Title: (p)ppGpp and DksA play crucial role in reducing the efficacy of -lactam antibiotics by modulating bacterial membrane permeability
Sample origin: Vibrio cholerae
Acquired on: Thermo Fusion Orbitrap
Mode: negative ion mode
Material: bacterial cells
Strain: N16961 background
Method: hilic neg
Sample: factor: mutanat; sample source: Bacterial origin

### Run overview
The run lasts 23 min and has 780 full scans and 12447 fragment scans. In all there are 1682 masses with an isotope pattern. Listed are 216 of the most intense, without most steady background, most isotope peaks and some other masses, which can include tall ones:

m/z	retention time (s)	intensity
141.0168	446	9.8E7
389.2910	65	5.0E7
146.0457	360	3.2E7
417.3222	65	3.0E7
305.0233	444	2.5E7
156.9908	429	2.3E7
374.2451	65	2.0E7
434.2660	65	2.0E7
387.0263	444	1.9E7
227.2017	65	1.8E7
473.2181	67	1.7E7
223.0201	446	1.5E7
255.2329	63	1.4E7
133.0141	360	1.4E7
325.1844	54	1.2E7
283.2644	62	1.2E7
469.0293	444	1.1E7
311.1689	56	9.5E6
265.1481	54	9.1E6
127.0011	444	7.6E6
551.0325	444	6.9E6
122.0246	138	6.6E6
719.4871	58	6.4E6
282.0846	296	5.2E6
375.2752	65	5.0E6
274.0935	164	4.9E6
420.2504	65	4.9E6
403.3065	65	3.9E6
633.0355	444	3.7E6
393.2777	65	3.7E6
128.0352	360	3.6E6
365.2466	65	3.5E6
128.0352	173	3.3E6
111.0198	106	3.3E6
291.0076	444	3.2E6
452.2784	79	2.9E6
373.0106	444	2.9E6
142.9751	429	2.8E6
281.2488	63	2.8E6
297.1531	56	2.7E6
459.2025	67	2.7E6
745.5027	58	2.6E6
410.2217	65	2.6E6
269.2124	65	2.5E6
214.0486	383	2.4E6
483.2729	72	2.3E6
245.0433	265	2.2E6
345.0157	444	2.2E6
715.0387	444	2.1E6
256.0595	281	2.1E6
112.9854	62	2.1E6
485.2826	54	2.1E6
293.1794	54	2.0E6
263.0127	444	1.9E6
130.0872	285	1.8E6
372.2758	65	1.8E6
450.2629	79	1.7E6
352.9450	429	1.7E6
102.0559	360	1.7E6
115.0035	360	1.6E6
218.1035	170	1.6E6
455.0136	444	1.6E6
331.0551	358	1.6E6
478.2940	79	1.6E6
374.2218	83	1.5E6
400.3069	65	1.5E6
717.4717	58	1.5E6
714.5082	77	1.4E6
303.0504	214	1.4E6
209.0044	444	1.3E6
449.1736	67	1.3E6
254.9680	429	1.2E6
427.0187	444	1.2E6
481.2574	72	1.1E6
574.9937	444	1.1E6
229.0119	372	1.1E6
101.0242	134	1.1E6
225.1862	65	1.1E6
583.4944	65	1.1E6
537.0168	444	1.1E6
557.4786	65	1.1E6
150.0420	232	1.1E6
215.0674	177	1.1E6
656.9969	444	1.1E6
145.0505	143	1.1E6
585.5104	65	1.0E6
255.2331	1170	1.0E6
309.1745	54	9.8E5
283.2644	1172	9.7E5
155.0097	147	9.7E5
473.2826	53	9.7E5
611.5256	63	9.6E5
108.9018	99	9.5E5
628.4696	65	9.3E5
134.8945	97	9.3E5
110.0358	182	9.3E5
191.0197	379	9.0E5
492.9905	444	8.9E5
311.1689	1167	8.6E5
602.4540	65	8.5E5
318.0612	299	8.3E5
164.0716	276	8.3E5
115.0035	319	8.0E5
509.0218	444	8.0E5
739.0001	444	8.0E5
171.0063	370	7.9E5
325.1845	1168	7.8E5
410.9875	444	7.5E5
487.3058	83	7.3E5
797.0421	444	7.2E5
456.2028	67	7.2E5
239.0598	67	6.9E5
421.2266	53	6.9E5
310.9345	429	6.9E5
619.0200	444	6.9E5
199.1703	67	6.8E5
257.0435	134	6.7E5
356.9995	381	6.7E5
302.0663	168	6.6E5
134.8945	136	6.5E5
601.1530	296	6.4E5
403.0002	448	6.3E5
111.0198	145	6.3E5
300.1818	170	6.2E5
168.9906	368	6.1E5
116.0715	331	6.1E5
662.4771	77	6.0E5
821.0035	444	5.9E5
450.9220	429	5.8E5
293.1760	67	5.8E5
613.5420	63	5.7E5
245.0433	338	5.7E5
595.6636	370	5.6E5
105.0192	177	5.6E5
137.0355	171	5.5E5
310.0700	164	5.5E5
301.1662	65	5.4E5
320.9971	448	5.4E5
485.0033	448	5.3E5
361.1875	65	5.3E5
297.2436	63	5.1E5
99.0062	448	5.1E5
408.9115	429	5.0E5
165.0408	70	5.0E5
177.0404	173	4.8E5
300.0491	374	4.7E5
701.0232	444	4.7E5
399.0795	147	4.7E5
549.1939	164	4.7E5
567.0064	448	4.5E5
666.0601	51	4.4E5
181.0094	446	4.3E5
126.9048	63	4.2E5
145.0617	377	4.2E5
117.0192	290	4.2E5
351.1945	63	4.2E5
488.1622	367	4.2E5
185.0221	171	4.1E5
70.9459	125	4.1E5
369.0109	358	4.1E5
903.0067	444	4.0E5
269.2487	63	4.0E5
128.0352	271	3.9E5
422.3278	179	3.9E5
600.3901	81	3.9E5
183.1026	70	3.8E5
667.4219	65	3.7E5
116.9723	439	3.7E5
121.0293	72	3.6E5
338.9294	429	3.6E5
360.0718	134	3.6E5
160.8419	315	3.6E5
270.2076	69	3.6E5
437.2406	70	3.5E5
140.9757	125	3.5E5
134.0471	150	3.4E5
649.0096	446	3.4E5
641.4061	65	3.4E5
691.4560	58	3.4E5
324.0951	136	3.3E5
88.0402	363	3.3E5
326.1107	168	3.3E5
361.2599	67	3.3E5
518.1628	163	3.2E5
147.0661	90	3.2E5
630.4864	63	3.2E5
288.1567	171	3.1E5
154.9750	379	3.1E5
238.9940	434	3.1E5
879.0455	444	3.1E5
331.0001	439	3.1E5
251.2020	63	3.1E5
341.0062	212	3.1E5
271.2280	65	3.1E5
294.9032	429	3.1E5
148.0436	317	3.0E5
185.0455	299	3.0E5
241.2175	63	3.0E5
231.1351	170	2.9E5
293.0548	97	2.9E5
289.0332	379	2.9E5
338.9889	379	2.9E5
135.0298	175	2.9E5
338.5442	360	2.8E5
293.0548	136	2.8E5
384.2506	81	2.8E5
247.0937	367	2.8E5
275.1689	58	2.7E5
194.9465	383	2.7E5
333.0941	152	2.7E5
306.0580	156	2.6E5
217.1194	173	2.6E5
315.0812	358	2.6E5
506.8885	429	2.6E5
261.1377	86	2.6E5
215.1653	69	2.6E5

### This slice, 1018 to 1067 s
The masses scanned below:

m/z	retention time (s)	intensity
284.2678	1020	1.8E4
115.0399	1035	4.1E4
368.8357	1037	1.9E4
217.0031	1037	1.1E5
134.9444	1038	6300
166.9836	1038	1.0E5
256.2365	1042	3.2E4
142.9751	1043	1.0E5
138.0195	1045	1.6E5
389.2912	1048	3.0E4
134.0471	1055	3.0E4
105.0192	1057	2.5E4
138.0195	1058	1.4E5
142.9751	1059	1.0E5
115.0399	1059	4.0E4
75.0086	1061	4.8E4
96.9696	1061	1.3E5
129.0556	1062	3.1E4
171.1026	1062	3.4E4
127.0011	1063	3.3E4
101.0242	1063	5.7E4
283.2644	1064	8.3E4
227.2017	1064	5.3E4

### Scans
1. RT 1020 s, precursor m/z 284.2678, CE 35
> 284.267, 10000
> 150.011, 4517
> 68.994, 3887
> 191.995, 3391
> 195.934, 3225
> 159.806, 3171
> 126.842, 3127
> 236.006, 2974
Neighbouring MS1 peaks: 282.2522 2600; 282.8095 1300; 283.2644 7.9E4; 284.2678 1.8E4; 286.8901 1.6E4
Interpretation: Best ion formula, uncertain: C18H35O2-. The selected precursor is its M+1 isotope peak.

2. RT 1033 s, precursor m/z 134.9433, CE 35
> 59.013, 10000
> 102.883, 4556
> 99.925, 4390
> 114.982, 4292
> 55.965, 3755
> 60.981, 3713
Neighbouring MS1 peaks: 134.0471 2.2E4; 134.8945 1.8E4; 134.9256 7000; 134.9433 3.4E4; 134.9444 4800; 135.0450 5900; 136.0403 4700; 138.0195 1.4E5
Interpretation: Likely inorganic or metal-containing ion. The spectrum may be mixed.

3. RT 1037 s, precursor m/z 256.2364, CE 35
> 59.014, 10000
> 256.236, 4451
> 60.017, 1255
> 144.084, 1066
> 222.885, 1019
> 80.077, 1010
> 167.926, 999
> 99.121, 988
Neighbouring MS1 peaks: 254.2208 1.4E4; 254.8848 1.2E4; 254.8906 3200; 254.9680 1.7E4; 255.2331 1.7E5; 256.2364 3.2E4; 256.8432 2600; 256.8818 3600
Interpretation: C16H31O2-; most likely C16H32O2 as [M-H]-. No structure assigned. The selected precursor is its M+1 isotope peak.

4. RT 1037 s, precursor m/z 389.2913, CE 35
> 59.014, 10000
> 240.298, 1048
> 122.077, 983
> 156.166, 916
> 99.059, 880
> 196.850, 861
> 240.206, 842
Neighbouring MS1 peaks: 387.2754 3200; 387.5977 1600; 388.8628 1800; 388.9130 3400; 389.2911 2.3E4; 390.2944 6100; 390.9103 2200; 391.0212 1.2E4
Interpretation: Composition C21H41O6-; not identified further. This scan alone may not settle the call.
Assigned peaks: 59.014 C2H3O2-

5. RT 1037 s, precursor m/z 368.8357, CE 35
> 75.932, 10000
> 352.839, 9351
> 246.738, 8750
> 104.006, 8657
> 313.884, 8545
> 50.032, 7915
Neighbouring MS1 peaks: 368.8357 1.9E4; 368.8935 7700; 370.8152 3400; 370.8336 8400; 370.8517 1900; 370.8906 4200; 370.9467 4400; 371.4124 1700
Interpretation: Likely inorganic or metal-containing ion.

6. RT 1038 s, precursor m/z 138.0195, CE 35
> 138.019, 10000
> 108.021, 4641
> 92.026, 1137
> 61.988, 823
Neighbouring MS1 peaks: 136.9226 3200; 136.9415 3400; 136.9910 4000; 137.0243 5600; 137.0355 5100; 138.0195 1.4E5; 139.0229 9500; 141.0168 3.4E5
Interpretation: Composition C6H4NO3-; not identified further.

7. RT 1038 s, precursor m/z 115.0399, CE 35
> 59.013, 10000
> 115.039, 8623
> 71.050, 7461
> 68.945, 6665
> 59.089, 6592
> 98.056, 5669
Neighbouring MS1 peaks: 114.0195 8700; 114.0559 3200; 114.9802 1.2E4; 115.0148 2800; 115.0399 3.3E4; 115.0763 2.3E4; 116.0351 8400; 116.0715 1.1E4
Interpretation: Composition C5H7O3-; not identified further. This scan alone may not settle the call. The spectrum may be mixed.

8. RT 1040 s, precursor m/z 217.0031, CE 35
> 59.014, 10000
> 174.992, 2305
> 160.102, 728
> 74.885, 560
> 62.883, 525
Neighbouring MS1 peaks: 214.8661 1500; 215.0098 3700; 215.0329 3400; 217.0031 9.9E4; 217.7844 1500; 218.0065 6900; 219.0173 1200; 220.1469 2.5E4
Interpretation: Mass differences fit C2H2O to 174.992. Candidate ion formulas, none certain: C4H11O6P2-, score 0.12. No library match.

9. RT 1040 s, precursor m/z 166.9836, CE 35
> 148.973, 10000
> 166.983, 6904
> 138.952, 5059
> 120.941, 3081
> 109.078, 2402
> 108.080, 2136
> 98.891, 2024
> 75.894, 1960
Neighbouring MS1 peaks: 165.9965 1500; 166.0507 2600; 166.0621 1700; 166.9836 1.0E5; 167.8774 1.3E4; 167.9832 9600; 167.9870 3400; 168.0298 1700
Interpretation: Likely inorganic or metal-containing ion. This scan alone may not settle the call.

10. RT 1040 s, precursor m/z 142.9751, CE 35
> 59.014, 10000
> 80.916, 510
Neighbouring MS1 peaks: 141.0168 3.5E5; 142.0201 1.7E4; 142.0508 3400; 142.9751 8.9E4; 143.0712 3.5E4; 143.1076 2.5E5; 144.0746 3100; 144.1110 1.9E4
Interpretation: Best ion formula, uncertain: C2H4ClO5-. This ion alone may not settle the call. The spectrum may be mixed.

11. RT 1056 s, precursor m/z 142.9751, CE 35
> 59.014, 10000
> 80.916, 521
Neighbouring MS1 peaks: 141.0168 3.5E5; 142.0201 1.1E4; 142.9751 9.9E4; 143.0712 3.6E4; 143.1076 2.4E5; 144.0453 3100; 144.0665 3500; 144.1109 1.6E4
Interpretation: Best ion formula, uncertain: C2H4ClO5-. This ion alone may not settle the call. The spectrum may be mixed.

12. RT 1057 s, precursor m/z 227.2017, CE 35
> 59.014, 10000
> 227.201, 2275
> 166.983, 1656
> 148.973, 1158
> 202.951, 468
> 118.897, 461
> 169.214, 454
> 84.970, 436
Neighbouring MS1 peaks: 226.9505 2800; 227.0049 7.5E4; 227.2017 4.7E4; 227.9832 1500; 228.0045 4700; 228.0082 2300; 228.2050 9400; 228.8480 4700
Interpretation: C14H27O2-; most likely C14H28O2 as [M-H]-. No structure assigned. This scan alone may not settle the call. The spectrum may be mixed.
Chance of each structure for C14H28O2 [M-H]-: 0.22 Dodecyl acetate, CCCCCCCCCCCCOC(C)=O; 0.78 other
Assigned peaks: 227.201 C14H27O2- (precursor); 59.014 C2H3O2-

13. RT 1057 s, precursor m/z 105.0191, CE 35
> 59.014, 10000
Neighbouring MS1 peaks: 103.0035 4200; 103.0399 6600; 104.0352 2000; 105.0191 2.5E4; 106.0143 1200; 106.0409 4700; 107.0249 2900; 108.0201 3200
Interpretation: Composition C3H5O4-; not identified further. This scan alone may not settle the call.
Assigned peaks: 59.014 C2H3O2-

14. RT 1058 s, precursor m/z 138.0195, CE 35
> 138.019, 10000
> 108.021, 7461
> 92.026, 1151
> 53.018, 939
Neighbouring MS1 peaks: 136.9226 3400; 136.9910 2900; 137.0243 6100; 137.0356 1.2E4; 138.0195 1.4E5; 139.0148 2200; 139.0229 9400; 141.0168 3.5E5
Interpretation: C6H4NO3-; most likely C6H5NO3 as [M-H]-. No structure assigned.

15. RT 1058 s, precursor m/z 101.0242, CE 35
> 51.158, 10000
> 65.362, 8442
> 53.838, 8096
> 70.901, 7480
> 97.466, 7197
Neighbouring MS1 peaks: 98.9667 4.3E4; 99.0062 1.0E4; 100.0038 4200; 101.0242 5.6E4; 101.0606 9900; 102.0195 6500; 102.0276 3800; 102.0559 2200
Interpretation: Composition C4H5O3-; not identified further. This scan alone may not settle the call. Some main peaks are unassigned, so the spectrum may be mixed.

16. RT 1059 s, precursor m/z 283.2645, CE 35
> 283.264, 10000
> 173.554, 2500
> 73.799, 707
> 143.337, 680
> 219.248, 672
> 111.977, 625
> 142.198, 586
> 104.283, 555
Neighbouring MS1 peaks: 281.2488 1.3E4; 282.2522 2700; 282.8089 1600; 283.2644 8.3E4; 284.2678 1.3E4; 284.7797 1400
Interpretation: Best ion formula, uncertain: C18H35O2-. This scan alone may not settle the call.

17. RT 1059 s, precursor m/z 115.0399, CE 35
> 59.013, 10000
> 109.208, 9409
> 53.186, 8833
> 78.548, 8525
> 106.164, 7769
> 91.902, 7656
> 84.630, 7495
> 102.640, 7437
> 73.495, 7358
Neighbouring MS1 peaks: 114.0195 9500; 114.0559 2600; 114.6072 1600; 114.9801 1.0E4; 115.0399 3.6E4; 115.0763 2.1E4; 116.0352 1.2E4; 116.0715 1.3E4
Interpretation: Composition C5H7O3-; not identified further. This scan alone may not settle the call. Some main peaks are unassigned, so the spectrum may be mixed. The spectrum may be mixed.

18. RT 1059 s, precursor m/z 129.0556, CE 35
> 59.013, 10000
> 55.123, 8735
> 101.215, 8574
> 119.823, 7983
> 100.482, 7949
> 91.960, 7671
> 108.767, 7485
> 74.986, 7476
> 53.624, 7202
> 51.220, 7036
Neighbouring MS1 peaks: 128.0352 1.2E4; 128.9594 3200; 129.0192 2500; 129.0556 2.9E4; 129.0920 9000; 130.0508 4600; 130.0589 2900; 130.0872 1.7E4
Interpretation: Composition C6H9O3-; not identified further. This scan alone may not settle the call. Some main peaks are unassigned, so the spectrum may be mixed.

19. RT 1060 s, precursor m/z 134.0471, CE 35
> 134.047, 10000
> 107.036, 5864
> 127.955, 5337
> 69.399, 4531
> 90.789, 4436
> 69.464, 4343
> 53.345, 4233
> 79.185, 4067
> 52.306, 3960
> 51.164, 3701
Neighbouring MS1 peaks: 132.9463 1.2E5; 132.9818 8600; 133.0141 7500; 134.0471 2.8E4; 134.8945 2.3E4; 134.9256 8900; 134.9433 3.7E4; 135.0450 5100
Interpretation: Composition C5H4N5-; not identified further. This scan alone may not settle the call. Some main peaks are unassigned, so the spectrum may be mixed.

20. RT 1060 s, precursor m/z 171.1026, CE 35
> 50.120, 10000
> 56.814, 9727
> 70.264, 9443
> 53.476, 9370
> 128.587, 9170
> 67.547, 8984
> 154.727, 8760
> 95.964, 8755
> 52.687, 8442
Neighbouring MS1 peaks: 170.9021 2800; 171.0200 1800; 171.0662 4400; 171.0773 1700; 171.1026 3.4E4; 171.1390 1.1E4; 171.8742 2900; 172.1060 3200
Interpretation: Best ion formula, uncertain: C9H15O3-. This scan alone may not settle the call. Some main peaks are unassigned, so the spectrum may be mixed.

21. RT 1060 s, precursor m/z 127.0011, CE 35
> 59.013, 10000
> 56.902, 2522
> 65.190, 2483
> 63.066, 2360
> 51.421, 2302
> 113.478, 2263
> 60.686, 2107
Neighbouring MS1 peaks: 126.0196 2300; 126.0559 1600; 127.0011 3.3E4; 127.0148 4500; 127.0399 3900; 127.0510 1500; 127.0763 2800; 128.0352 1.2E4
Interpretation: Best ion formula, uncertain: C3H4NaO4-. This ion alone may not settle the call. Some main peaks are unassigned, so the spectrum may be mixed.

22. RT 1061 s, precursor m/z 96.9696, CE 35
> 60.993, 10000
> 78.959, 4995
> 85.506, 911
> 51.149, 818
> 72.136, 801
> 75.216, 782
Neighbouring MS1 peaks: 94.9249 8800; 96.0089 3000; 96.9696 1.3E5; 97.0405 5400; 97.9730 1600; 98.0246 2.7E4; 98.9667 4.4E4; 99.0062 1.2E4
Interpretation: CH2ClO3-; most likely CH3ClO3 as [M-H]-. No structure assigned. This scan alone may not settle the call.
Chance of each structure: 0.28 chloromethanetriol, OC(O)(O)Cl as [M-H]-; 0.05 Carbonic acid, O=C(O)O as [M+Cl]-; 0.03 dihydroxymethyl hypochlorite, OC(O)OCl as [M-H]-; 0.64 other
Assigned peaks: 78.959 CClO2-; 60.993 CHO3-

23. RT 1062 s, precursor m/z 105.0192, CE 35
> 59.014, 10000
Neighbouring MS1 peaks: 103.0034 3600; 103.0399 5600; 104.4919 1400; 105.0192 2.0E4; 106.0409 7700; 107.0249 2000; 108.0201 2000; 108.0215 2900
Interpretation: Composition C3H5O4-; not identified further. This scan alone may not settle the call.
Assigned peaks: 59.014 C2H3O2-

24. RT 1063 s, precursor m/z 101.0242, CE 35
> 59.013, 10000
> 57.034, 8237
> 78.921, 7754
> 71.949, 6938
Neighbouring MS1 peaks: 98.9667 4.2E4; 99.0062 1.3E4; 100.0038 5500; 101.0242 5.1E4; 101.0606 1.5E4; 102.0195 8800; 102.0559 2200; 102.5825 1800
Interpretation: Best ion formula, uncertain: C4H5O3-.
Assigned peaks: 59.013 C2H3O2-; 57.034 C3H5O-

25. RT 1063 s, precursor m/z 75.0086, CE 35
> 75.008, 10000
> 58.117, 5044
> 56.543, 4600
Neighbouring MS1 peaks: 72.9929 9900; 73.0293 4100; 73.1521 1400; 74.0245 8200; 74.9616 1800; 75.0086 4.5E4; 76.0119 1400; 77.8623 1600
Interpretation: Best ion formula, uncertain: C2H3O3-. This scan alone may not settle the call.

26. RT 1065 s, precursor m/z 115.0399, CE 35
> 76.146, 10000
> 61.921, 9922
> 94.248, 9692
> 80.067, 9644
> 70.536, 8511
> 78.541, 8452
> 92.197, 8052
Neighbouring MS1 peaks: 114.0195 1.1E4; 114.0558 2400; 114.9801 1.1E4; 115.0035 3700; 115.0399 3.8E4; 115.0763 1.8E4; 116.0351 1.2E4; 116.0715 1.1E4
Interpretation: Composition C5H7O3-; not identified further. This scan alone may not settle the call. Some main peaks are unassigned, so the spectrum may be mixed.

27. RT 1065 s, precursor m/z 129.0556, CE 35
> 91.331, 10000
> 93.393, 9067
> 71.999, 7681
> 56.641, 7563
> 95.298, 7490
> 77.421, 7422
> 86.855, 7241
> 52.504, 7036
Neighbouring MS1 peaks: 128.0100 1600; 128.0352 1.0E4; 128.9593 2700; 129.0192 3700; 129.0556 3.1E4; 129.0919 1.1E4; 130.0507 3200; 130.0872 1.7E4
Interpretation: Best ion formula, uncertain: C6H9O3-. This scan alone may not settle the call. Some main peaks are unassigned, so the spectrum may be mixed.

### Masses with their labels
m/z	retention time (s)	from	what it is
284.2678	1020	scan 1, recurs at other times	perhaps an isotope peak of C18H35O2- (perhaps background, or a peak's tail)
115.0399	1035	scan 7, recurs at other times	probably C5H7O3- (the spectrum may be mixed) (perhaps background, or a peak's tail)
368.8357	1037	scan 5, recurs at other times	probably an inorganic or metal-containing ion (perhaps background, or a peak's tail)
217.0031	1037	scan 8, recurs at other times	no label (perhaps background, or a peak's tail)
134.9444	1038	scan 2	probably an inorganic or metal-containing ion
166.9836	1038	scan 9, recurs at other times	probably an inorganic or metal-containing ion (perhaps background, or a peak's tail)
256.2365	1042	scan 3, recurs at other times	perhaps an isotope peak of C16H31O2- (perhaps background, or a peak's tail)
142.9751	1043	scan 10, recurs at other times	tentatively C2H4ClO5- (the spectrum may be mixed) (perhaps background, or a peak's tail)
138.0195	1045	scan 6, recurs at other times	probably C6H4NO3- (perhaps background, or a peak's tail)
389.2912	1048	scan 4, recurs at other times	probably C21H41O6- (perhaps background, or a peak's tail)
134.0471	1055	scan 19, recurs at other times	probably C5H4N5- (the spectrum may be mixed) (perhaps background, or a peak's tail)
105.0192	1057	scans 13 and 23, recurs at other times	probably C3H5O4- (perhaps background, or a peak's tail)
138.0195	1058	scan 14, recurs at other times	probably C6H5NO3 [M-H]- (perhaps background, or a peak's tail)
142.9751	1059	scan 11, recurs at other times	tentatively C2H4ClO5- (the spectrum may be mixed) (perhaps background, or a peak's tail)
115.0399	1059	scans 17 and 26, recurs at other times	probably C5H7O3- (the spectrum may be mixed) (perhaps background, or a peak's tail)
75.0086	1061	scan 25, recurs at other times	tentatively C2H3O3- (perhaps background, or a peak's tail)
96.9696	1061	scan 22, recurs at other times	probably CH3ClO3 [M-H]- (perhaps background, or a peak's tail)
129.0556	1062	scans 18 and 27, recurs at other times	probably C6H9O3- (the spectrum may be mixed) (perhaps background, or a peak's tail)
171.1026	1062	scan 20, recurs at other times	tentatively C9H15O3- (the spectrum may be mixed) (perhaps background, or a peak's tail)
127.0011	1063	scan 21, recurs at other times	tentatively C3H4NaO4- (the spectrum may be mixed) (perhaps background, or a peak's tail)
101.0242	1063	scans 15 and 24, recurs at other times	probably C4H5O3- (the spectrum may be mixed) (perhaps background, or a peak's tail)
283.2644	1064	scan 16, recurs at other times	tentatively C18H35O2- (perhaps background, or a peak's tail)
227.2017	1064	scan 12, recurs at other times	probably C14H28O2 [M-H]- (the spectrum may be mixed) (perhaps background, or a peak's tail)